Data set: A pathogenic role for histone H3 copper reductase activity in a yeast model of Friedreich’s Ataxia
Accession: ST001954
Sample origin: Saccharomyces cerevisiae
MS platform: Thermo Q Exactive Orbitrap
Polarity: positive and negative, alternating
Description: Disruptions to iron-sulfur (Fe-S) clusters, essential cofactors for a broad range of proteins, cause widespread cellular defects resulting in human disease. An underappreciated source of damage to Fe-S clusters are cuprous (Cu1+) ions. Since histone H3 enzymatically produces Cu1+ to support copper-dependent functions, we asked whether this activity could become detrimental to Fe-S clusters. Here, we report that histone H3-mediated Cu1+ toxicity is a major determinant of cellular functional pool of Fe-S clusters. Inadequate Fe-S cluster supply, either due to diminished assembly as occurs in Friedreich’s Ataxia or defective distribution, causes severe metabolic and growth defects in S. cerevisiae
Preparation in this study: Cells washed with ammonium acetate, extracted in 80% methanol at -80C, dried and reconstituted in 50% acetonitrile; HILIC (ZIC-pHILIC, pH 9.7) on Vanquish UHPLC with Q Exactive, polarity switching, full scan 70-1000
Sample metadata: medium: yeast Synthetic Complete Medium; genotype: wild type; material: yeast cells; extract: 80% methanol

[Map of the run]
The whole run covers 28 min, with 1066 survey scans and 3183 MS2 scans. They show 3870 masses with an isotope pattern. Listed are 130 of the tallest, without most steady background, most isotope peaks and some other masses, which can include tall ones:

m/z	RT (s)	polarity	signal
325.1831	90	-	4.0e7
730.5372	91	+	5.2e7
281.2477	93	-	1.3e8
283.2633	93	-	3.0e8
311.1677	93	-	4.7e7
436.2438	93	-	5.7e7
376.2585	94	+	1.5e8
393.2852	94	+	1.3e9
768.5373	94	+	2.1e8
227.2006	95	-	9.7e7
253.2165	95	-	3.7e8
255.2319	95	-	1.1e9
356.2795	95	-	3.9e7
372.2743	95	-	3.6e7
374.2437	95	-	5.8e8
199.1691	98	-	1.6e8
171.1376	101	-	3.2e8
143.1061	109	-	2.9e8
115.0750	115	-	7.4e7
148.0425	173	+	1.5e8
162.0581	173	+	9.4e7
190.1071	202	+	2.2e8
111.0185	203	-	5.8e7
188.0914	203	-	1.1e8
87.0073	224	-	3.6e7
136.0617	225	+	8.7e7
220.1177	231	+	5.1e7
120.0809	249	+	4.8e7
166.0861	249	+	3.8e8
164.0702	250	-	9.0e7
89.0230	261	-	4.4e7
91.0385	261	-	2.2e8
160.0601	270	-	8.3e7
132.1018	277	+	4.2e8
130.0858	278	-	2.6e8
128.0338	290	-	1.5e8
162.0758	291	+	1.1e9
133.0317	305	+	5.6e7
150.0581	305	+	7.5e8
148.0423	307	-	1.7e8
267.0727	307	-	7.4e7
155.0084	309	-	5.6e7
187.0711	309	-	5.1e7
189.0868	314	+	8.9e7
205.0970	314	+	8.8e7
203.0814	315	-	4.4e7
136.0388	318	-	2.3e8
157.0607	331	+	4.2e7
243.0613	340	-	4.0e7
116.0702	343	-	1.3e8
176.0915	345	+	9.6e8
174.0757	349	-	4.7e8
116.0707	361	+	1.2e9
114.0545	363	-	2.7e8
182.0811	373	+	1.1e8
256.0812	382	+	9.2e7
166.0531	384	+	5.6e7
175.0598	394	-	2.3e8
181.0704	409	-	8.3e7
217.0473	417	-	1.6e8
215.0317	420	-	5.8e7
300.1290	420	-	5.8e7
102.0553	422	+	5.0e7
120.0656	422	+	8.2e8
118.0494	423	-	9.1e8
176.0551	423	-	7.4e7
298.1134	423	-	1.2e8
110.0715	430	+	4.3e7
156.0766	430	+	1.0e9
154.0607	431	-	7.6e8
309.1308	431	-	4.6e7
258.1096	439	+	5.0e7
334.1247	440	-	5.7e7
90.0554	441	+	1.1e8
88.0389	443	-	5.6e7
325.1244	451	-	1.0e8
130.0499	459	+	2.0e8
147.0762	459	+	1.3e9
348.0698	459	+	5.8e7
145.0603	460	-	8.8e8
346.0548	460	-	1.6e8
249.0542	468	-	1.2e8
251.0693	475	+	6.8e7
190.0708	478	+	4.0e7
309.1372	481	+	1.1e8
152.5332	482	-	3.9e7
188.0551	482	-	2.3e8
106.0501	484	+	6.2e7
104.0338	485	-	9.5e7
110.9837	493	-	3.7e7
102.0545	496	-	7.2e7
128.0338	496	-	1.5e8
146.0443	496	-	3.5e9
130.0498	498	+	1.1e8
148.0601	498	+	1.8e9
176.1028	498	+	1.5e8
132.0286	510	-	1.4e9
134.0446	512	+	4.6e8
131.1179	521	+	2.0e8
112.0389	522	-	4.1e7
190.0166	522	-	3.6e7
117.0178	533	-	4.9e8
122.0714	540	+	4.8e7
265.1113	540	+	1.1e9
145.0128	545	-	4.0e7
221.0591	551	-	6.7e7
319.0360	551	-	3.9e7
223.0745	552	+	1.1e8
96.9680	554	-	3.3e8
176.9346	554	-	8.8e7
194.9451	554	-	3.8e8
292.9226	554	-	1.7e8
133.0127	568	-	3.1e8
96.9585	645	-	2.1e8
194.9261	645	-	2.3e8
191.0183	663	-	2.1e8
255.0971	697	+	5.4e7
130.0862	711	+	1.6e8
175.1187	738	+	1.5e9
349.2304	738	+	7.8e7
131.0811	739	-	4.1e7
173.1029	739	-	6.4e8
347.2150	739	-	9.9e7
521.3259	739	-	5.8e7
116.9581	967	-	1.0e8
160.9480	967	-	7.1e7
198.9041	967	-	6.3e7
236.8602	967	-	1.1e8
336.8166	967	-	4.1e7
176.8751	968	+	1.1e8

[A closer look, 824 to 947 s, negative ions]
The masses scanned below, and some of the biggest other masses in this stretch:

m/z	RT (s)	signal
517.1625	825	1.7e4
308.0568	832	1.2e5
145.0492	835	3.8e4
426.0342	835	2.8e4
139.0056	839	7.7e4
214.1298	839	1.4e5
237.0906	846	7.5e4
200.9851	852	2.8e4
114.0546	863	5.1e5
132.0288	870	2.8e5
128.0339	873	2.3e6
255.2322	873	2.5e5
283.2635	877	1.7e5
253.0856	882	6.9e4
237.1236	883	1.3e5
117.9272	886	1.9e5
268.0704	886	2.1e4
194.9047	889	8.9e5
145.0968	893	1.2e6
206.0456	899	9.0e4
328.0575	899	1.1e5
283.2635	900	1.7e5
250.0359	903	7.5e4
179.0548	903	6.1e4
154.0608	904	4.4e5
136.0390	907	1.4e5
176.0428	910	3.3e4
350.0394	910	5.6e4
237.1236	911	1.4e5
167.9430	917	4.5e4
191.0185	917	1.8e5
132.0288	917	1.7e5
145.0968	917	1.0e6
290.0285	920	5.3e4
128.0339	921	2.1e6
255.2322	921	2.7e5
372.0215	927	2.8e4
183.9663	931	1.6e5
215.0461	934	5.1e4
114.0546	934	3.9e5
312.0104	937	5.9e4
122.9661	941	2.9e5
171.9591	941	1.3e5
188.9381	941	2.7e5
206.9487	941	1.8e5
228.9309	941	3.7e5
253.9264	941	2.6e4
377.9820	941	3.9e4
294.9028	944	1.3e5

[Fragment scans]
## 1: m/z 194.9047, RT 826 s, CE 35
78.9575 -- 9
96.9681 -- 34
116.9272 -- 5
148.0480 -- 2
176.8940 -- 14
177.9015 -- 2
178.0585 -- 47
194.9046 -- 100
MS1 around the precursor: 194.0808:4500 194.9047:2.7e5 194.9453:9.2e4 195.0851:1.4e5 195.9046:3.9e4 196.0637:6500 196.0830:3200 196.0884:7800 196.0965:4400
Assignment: Likely inorganic or metal-containing ion. (p = 0.80)

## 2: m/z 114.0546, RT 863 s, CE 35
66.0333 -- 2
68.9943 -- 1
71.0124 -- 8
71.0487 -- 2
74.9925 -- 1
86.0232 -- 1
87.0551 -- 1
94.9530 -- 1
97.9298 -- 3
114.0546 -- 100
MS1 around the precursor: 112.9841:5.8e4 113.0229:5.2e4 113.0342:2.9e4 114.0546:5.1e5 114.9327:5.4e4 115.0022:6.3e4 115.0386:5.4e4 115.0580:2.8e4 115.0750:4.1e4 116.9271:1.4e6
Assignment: Losses from the precursor: HNCO to 71.0487.

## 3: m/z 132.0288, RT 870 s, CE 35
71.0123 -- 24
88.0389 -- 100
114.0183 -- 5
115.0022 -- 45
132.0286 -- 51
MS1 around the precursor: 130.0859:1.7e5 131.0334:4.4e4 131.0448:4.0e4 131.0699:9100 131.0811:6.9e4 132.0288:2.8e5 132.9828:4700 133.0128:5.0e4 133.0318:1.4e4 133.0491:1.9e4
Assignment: Losses from the precursor: NH3 to 115.0022, CO2 to 88.0389.

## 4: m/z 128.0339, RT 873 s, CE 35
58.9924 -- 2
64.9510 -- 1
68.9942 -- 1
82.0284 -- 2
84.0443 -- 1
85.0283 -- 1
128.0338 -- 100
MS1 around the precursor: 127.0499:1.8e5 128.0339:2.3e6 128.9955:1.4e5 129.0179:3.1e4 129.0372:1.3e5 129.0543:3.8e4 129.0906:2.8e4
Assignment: Losses from the precursor: HNCO to 85.0283, CO2 to 84.0443, CH2O2 to 82.0284.

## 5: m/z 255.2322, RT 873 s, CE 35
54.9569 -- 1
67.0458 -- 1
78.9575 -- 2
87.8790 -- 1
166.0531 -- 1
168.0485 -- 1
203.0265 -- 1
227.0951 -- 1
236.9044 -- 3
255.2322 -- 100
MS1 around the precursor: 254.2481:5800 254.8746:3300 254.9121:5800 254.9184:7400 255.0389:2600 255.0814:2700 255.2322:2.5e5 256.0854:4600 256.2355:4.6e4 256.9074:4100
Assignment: Ion formula probably C16H31O2-.

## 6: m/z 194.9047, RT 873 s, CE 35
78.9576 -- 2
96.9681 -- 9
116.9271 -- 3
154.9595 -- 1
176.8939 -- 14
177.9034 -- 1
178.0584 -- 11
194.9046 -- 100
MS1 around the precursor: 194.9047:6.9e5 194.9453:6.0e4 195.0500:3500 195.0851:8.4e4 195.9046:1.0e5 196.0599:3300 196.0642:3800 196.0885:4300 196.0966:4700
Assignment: Likely inorganic or metal-containing ion. (p = 0.80)

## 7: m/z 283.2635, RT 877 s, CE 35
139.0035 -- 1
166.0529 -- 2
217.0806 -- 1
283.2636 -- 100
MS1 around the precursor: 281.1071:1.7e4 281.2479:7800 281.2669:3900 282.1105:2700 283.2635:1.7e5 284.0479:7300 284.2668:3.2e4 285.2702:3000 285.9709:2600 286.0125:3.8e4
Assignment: Composition C18H35O2-; not identified further.

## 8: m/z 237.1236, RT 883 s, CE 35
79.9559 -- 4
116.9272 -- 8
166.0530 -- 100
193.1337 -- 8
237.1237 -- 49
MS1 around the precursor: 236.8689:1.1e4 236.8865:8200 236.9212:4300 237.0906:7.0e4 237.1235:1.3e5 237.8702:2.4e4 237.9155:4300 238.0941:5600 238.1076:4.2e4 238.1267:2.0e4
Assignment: Formula candidates: C12H17N2O3-, score 0.85. If right, neutral C12H18N2O3, [M-H]-.

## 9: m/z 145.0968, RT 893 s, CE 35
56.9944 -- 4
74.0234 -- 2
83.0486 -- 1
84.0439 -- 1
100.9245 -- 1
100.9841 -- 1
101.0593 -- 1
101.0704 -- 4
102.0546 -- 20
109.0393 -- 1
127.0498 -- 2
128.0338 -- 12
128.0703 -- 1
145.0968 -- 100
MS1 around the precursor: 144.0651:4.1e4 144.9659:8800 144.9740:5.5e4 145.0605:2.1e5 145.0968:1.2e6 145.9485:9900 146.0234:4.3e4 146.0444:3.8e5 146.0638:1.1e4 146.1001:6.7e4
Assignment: Ion formula probably C6H13N2O2-. The call may need more than this one scan.

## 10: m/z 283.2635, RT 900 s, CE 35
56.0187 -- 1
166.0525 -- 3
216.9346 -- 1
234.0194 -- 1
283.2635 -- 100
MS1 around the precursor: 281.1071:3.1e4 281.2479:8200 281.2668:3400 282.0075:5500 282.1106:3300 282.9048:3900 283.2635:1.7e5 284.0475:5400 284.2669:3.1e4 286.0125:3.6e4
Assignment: Ion formula probably C18H35O2-.

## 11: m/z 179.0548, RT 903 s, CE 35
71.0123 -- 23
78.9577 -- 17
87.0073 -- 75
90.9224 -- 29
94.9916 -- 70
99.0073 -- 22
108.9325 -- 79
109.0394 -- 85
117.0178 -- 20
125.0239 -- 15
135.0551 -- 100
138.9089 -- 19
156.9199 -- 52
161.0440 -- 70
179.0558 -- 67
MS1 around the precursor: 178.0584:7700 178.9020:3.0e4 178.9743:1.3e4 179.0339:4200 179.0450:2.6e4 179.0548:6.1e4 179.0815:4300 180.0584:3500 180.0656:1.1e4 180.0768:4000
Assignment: Composition C6H11O6-; not identified further. Much of the strong signal is not assigned to this ion. The spectrum may be mixed.

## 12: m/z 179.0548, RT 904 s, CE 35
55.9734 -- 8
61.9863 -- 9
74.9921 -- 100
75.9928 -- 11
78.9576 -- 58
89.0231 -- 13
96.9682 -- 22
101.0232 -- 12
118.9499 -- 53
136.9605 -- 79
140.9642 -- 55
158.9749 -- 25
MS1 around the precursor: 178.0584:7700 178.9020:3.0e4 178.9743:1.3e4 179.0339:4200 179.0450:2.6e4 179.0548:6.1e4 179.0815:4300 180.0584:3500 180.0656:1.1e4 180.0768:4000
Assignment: Ion formula probably C6H11O6-. This scan alone may not settle the call. Much of the strong signal is not assigned to this ion. The spectrum may be mixed.

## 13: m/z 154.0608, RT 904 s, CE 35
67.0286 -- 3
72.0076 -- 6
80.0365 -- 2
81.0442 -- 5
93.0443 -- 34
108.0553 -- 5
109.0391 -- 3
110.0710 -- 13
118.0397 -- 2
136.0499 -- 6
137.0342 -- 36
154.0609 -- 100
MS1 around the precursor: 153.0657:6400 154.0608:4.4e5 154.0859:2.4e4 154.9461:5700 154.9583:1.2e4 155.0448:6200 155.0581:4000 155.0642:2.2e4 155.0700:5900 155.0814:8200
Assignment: Ion formula probably C6H8N3O2-. The call may need more than this one scan.

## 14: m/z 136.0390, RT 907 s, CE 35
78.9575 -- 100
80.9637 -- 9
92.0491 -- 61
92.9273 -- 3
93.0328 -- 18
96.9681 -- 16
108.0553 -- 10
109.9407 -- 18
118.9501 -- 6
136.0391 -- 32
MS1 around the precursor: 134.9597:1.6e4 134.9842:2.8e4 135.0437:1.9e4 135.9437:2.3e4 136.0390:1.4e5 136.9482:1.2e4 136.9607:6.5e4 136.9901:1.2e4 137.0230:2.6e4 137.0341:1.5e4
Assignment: Losses from the precursor: HNCO to 93.0328, CO2 to 92.0491.

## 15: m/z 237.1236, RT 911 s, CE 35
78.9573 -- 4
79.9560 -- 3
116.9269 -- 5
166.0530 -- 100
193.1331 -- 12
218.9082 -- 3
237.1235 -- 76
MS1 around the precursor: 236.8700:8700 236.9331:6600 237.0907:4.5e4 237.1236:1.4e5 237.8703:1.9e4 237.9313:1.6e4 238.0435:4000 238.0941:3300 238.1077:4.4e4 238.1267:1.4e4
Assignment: Losses from the precursor: CO2 to 193.1331. Formula candidates: C12H17N2O3-, score 0.85. If right, neutral C12H18N2O3, [M-H]-.

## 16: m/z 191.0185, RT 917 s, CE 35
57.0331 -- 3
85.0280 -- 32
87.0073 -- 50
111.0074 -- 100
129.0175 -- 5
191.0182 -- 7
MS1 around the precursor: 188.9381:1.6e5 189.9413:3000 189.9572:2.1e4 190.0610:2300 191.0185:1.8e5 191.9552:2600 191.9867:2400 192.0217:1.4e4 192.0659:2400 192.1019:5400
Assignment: Ion formula probably C6H7O7-. The call may need more than this one scan.

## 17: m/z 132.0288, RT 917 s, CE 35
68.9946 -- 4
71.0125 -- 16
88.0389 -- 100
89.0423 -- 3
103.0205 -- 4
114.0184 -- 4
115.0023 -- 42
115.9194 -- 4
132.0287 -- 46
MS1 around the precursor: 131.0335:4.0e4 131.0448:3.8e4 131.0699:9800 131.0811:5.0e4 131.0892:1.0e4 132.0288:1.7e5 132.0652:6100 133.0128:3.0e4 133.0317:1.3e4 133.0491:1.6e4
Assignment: Losses from the precursor: NH3 to 115.0023, CO2 to 88.0389. Fragments with one fitting formula: 115.0023 C4H3O4-.

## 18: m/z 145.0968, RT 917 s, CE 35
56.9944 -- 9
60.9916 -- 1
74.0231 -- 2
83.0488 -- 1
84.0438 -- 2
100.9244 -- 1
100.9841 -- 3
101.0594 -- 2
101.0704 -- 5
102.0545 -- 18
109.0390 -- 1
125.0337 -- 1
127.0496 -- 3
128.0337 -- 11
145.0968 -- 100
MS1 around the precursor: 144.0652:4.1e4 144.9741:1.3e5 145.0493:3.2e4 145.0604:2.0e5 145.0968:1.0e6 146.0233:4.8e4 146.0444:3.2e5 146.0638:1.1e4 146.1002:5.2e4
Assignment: Ion formula probably C6H13N2O2-. The call may need more than this one scan.

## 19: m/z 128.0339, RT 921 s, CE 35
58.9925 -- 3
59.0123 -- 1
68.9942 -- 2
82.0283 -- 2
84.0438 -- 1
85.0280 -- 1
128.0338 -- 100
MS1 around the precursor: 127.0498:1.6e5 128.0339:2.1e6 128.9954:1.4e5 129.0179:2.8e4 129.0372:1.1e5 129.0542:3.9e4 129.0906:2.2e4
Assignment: Losses from the precursor: HNCO to 85.0280, CO2 to 84.0438, CH2O2 to 82.0283.

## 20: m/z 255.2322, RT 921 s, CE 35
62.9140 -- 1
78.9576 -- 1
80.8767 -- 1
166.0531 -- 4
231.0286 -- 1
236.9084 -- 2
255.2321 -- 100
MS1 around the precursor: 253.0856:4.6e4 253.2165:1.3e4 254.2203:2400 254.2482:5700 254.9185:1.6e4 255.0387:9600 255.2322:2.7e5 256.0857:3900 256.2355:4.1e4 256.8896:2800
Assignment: Likely formula C16H32O2 ([M-H]-, ion C16H31O2-).

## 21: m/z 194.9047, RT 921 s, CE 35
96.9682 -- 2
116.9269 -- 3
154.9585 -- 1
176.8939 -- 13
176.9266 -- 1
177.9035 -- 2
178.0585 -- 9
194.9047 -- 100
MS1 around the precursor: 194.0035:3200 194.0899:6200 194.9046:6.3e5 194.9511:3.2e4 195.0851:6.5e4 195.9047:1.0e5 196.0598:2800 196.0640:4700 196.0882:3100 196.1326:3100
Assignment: Likely inorganic or metal-containing ion. (p = 0.80)

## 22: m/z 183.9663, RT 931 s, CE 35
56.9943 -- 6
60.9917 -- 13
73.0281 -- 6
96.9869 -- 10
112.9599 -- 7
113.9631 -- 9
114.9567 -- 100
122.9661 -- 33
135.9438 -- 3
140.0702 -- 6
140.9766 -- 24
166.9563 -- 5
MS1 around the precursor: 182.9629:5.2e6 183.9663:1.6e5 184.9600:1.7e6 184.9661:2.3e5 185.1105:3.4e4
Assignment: Likely inorganic or metal-containing ion. (p = 0.65)

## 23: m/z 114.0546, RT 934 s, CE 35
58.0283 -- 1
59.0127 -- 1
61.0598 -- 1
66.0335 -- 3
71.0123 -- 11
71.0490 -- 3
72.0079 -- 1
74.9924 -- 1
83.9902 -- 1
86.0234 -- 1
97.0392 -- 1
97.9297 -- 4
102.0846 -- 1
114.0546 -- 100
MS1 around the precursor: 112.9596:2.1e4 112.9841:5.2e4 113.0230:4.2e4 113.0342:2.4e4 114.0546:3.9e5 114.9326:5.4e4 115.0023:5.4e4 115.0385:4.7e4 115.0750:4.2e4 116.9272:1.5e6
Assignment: Losses from the precursor: HNCO to 71.0490. Fragments with one fitting formula: 86.0234 C3H4NO2-, 72.0079 C2H2NO2-, 59.0127 C2H3O2-.

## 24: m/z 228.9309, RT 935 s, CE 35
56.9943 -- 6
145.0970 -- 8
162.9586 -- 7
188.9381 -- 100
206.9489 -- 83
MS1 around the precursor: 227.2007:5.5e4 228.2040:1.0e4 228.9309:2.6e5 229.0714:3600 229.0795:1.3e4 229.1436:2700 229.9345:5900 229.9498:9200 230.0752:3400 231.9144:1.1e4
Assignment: Likely inorganic or metal-containing ion. (p = 0.80)

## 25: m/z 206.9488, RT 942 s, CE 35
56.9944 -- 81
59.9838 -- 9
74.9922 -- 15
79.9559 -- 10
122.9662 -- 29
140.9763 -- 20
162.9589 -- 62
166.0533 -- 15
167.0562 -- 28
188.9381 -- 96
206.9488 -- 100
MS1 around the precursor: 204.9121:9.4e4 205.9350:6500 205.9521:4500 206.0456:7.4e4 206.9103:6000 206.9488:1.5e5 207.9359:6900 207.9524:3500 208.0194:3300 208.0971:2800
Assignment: Likely inorganic or metal-containing ion. (p = 0.80)

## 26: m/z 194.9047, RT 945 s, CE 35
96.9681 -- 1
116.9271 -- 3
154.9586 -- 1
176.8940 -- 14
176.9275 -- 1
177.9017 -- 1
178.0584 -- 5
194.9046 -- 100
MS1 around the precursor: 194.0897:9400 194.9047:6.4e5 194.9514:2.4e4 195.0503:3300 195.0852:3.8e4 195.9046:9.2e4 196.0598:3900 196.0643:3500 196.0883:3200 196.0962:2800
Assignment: Likely inorganic or metal-containing ion. (p = 0.80)

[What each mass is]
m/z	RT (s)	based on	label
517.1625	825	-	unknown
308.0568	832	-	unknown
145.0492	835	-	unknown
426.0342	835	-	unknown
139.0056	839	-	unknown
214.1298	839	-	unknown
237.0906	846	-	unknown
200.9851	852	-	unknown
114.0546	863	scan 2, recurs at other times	unknown (perhaps background, or a peak's tail)
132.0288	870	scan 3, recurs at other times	unknown (perhaps background, or a peak's tail)
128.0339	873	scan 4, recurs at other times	unknown (perhaps background, or a peak's tail)
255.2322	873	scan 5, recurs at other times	tentatively C16H31O2- (perhaps background, or a peak's tail)
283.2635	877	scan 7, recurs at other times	probably C18H35O2- (perhaps background, or a peak's tail)
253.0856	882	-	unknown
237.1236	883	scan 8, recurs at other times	unknown (perhaps background, or a peak's tail)
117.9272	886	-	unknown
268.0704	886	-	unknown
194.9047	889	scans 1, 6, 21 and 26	probably an inorganic or metal-containing ion
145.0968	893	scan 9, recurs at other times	tentatively C6H13N2O2- (perhaps background, or a peak's tail)
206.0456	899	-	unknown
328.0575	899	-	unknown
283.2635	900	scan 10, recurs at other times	tentatively C18H35O2- (perhaps background, or a peak's tail)
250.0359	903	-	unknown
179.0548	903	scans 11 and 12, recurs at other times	probably C6H11O6- (the spectrum may be mixed) (perhaps background, or a peak's tail)
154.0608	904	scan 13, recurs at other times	tentatively C6H8N3O2- (perhaps background, or a peak's tail)
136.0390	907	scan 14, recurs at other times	unknown (perhaps background, or a peak's tail)
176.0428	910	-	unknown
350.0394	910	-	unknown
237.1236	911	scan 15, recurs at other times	unknown (perhaps background, or a peak's tail)
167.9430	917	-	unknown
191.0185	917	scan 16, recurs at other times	tentatively C6H7O7- (perhaps background, or a peak's tail)
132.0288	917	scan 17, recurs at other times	unknown (perhaps background, or a peak's tail)
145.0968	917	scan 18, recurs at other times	tentatively C6H13N2O2- (perhaps background, or a peak's tail)
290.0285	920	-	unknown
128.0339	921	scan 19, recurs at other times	unknown (perhaps background, or a peak's tail)
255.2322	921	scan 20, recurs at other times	probably C16H32O2 [M-H]- (perhaps background, or a peak's tail)
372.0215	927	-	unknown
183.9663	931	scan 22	probably an inorganic or metal-containing ion
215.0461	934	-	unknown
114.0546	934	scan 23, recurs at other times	unknown (perhaps background, or a peak's tail)
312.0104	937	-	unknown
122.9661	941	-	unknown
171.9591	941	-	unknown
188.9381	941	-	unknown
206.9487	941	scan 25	probably an inorganic or metal-containing ion
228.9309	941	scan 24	probably an inorganic or metal-containing ion
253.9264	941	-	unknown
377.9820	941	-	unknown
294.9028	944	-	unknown